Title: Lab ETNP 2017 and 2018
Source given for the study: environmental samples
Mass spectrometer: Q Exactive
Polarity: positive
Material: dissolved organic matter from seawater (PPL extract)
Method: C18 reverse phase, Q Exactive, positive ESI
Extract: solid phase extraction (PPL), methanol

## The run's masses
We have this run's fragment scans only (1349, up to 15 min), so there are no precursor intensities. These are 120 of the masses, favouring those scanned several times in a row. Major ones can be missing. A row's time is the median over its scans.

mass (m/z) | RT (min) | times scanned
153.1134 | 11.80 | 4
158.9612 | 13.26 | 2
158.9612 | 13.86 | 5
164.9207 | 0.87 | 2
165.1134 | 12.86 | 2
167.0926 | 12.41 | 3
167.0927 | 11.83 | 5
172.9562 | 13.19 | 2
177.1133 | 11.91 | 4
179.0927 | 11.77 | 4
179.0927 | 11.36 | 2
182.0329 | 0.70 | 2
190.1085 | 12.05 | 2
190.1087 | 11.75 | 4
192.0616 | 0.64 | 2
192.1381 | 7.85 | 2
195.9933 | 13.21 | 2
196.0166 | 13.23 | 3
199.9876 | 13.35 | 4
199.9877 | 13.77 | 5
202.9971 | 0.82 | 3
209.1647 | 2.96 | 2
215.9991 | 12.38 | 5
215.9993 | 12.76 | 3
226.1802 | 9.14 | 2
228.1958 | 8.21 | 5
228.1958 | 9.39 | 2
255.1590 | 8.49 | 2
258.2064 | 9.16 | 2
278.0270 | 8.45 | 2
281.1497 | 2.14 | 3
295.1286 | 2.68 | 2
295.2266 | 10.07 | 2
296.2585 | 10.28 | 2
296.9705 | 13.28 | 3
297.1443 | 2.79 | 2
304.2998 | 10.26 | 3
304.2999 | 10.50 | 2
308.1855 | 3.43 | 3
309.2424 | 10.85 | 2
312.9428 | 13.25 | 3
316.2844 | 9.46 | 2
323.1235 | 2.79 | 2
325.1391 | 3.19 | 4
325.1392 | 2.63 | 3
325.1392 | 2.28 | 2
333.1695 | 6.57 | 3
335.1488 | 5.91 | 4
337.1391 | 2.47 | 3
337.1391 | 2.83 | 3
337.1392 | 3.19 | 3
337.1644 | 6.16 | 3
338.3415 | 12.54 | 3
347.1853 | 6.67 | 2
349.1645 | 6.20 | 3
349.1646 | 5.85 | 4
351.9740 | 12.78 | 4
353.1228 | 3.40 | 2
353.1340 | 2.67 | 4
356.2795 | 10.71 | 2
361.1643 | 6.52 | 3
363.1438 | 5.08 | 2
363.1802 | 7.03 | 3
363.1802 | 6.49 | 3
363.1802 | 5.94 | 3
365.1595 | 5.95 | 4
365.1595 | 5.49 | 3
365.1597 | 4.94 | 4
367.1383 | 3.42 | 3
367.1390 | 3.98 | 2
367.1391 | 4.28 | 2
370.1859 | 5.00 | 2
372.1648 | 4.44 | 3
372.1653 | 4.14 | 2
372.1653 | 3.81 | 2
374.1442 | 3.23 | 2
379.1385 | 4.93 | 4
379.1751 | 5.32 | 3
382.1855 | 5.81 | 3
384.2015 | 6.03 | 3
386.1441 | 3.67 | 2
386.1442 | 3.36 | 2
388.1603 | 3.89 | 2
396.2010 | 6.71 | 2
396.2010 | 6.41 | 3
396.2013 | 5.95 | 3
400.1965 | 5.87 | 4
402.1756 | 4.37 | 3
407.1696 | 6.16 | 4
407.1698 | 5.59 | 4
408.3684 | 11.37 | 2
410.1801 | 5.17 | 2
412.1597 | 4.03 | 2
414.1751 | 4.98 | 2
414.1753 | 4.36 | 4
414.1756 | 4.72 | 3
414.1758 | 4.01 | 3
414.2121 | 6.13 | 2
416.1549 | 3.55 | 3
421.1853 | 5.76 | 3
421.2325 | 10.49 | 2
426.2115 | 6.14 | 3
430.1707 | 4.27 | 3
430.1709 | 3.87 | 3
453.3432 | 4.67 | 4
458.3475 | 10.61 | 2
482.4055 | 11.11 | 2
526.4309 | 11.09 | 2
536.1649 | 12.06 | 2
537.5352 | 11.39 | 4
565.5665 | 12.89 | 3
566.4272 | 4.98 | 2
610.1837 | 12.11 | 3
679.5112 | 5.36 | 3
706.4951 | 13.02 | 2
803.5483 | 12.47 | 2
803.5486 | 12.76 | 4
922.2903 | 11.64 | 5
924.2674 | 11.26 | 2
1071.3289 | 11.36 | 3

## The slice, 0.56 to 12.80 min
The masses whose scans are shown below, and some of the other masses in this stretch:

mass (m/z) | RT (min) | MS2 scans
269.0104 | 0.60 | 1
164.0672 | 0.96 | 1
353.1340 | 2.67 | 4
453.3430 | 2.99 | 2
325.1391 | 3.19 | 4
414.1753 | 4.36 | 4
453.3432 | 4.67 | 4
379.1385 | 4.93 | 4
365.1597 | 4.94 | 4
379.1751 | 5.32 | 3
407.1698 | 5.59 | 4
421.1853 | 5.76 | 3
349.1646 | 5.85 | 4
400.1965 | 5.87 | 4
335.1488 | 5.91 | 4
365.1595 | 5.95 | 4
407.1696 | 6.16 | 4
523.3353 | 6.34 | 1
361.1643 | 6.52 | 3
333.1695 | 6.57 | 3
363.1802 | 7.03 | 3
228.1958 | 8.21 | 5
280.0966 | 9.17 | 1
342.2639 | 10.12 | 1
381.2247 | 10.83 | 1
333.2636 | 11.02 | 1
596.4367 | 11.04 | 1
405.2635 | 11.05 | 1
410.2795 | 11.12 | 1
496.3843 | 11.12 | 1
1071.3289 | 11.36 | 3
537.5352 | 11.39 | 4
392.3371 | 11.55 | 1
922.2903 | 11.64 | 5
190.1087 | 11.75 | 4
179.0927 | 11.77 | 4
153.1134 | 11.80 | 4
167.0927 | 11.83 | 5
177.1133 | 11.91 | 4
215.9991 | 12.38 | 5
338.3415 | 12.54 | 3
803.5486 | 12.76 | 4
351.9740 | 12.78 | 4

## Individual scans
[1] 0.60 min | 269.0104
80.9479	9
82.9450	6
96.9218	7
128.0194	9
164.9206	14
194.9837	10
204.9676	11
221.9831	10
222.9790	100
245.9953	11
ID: Likely inorganic or metal-containing ion. Confidence 0.65.

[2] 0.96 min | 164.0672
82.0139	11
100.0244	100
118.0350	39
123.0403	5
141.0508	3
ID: Probably not a sample metabolite as such: magnesium adduct ion, MgC6H10N3O+. Confidence 0.56.

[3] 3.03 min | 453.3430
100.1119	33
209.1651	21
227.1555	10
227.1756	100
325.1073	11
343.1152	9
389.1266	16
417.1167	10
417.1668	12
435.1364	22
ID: Best ion formula, uncertain: C24H45N4O4+. Confidence 0.83.
Fragment ions: 100.1119: C6H14N+; 209.1651: C12H21N2O+; 227.1756: C12H23N2O2+

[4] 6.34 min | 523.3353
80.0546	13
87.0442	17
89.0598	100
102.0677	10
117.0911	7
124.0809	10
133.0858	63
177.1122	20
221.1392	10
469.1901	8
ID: Formula candidates: C26H48N2NaO7+, score 0.11. By mass alone: 133.0858 C6H13O3+, 117.0911 C6H13O2+, 89.0598 C4H9O2+, 87.0442 C4H7O2+. Commonly read as 133.0858 (polyethylene glycol unit), 89.0598 (polyethylene glycol unit), though other structures fit.

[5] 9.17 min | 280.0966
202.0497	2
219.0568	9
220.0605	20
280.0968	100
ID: Probably not a sample metabolite as such: calcium adduct ion, CaC11H18N3O3+. Confidence 0.67.

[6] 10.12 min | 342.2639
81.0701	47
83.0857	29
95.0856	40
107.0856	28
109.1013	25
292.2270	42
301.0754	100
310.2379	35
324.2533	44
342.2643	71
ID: The ion is C19H36NO4+. Confidence 0.99.
Fragment ions: 81.0701: C6H9+; 83.0857: C6H11+; 95.0856: C7H11+; 107.0856: C8H11+; 109.1013: C8H13+; 292.2270: C18H30NO2+; 310.2379: C18H32NO3+ (loss of CH4O); 324.2533: C19H34NO3+ (loss of H2O); 342.2643: C19H36NO4+ precursor

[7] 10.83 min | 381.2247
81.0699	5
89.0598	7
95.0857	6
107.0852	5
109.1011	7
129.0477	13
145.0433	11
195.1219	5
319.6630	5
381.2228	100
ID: Likely formula C19H34O6 ([M+Na]+, ion C19H34NaO6+). Another ion of the same compound would help confirm this. Confidence 0.79.
Fragment ions: 81.0699: C6H9+; 89.0598: C4H9O2+; 95.0857: C7H11+; 107.0852: C8H11+; 109.1011: C8H13+; 195.1219: C8H19O5+; 381.2228: C19H34NaO6+ precursor

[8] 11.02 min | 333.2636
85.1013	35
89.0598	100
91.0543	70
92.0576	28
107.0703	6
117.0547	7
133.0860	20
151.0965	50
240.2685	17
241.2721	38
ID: Likely formula C18H36O5 ([M+H]+, ion C18H37O5+). A better scan would help confirm this. Confidence 0.91.
Fragment ions: 85.1013: C6H13+; 91.0543: C7H7+; 107.0703: C4H11O3+; 117.0547: C5H9O3+; 151.0965: C6H15O4+

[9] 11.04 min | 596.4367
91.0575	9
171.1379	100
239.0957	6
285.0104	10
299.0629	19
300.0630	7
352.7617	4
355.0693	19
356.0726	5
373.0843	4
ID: [M+NH4]+ of C30H58O10; a weak lead is CCCCCCCC(=O)OCCOCCOCCOCCOCCOCCOCCOC(=O)CCCCCCC or something close to it. Confidence 0.50.
Fragment ions: 171.1379: C10H19O2+
Ranked candidates for C30H58O10 [M+NH4]+: 0.20 CCCCCCCC(=O)OCCOCCOCCOCCOCCOCCOCCOC(=O)CCCCCCC; 0.17 CCCCCCCC(=O)OCCOCCOCCOCCOCCOCCOCCOC(=O)C(CC)CCCC; 0.11 CCCCC(CC)C(=O)OCCOCCOCCOCCOCCOCCOCCOC(=O)C(CC)CCCC; 0.52 not listed

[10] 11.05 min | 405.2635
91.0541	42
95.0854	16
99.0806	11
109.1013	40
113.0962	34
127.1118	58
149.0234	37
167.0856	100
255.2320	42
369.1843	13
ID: Likely formula C24H36O5 ([M+H]+, ion C24H37O5+). Confidence 0.88.
Fragment ions: 91.0541: C7H7+; 95.0854: C7H11+; 99.0806: C6H11O+; 109.1013: C8H13+; 113.0962: C7H13O+; 127.1118: C8H15O+; 149.0234: C8H5O3+; 167.0856: C13H11+; 255.2320: C16H31O2+

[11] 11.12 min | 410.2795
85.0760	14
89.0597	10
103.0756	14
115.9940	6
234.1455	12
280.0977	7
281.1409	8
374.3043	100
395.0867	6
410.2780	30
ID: Precursor loses HCl to 374.3043. By mass alone: 103.0756 C5H11O2+, 89.0597 C4H9O2+, 85.0760 C4H9N2+.

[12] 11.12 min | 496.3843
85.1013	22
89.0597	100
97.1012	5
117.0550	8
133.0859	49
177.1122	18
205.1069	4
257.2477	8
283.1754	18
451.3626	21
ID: Likely formula C25H50O8 ([M+NH4]+, ion C25H54NO8+). Confidence 0.75. Likely class: Carboxylic acids and derivatives.
Fragment ions: 85.1013: C6H13+; 89.0597: C4H9O2+; 97.1012: C7H13+; 117.0550: C5H9O3+; 133.0859: C6H13O3+; 177.1122: C8H17O4+; 257.2477: C16H33O2+; 283.1754: C12H27O7+; 451.3626: C24H51O7+ (loss of CH3NO)
Ranked candidates for C25H50O8 [M+NH4]+: 0.16 CCCCCCCCCCCCOCCOCCOCCOCCOCCOCCOC=O (in silico); 0.84 not listed

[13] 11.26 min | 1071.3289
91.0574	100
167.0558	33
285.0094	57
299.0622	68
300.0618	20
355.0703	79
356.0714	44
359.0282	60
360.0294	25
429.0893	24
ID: Likely siloxane background ion. Confidence 0.95.

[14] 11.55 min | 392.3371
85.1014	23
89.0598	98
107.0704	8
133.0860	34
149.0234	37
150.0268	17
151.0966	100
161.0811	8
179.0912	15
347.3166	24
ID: Best ion formula, uncertain: C21H46NO5+. Confidence 0.67.
Fragment ions: 85.1014: C6H13+; 107.0704: C4H11O3+; 151.0966: C6H15O4+; 161.0811: C7H13O4+; 179.0912: C7H15O5+; 347.3166: C20H43O4+ (loss of CH3NO)
Ranked candidates for C21H42O5 [M+NH4]+: 0.16 CCCCCCCCCCCCCCOCCOCCOCCOC=O (in silico); 0.84 not listed

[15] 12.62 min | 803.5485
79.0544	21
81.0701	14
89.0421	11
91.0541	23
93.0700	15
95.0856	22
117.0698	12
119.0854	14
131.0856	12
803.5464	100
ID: By mass alone: 131.0856 C10H11+, 119.0854 C9H11+, 117.0698 C9H9+, 95.0856 C7H11+, 93.0700 C7H9+, 91.0541 C7H7+, 81.0701 C6H9+, 79.0544 C6H7+. Commonly read as 91.0541 (benzyl or tropylium), though other structures fit.

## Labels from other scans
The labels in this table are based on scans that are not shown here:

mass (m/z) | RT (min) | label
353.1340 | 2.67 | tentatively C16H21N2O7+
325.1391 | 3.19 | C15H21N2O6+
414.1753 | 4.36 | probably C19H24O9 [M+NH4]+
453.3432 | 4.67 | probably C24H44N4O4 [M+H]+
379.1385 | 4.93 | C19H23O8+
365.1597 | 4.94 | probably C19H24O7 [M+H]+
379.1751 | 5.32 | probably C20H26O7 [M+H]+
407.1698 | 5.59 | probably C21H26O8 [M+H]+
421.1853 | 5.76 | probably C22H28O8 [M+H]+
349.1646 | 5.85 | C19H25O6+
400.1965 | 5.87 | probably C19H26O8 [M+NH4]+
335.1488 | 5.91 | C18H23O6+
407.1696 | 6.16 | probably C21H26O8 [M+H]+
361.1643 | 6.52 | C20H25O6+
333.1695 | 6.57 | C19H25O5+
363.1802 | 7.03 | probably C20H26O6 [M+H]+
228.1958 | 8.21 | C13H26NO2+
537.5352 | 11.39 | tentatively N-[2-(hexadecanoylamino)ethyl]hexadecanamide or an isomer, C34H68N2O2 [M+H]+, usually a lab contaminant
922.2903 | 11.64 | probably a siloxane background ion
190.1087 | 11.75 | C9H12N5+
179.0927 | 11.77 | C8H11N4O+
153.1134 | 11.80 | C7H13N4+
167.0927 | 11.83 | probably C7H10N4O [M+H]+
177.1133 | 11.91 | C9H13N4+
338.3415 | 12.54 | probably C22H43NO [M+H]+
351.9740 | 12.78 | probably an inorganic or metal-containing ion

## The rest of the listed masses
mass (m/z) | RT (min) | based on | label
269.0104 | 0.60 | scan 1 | probably an inorganic or metal-containing ion
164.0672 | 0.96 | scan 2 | probably a magnesium adduct ion
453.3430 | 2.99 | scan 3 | tentatively C24H45N4O4+
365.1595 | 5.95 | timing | probably [M+H-H2O]+ of the molecule that gives 400.1965 (C19H26O8)
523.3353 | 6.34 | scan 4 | unknown
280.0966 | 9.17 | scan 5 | probably a calcium adduct ion
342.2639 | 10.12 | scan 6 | C19H36NO4+
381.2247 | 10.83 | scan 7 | probably C19H34O6 [M+Na]+
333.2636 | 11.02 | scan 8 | probably C18H36O5 [M+H]+
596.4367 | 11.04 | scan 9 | tentatively CCCCCCCC(=O)OCCOCCOCCOCCOCCOCCOCCOC(=O)CCCCCCC or an isomer, C30H58O10 [M+NH4]+, usually a lab contaminant
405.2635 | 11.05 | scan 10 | probably C24H36O5 [M+H]+
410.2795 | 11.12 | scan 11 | unknown
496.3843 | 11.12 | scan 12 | probably C25H50O8 [M+NH4]+, in a PEG-type series, so probably a contaminant
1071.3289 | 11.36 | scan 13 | probably a siloxane background ion
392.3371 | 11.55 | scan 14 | tentatively C21H46NO5+
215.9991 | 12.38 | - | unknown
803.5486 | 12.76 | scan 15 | unknown

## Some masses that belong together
- At 5.87 min, 2 masses probably come from one molecule, C19H26O8: 400.1965 [M+NH4]+ and 365.1595 [M+H-H2O]+.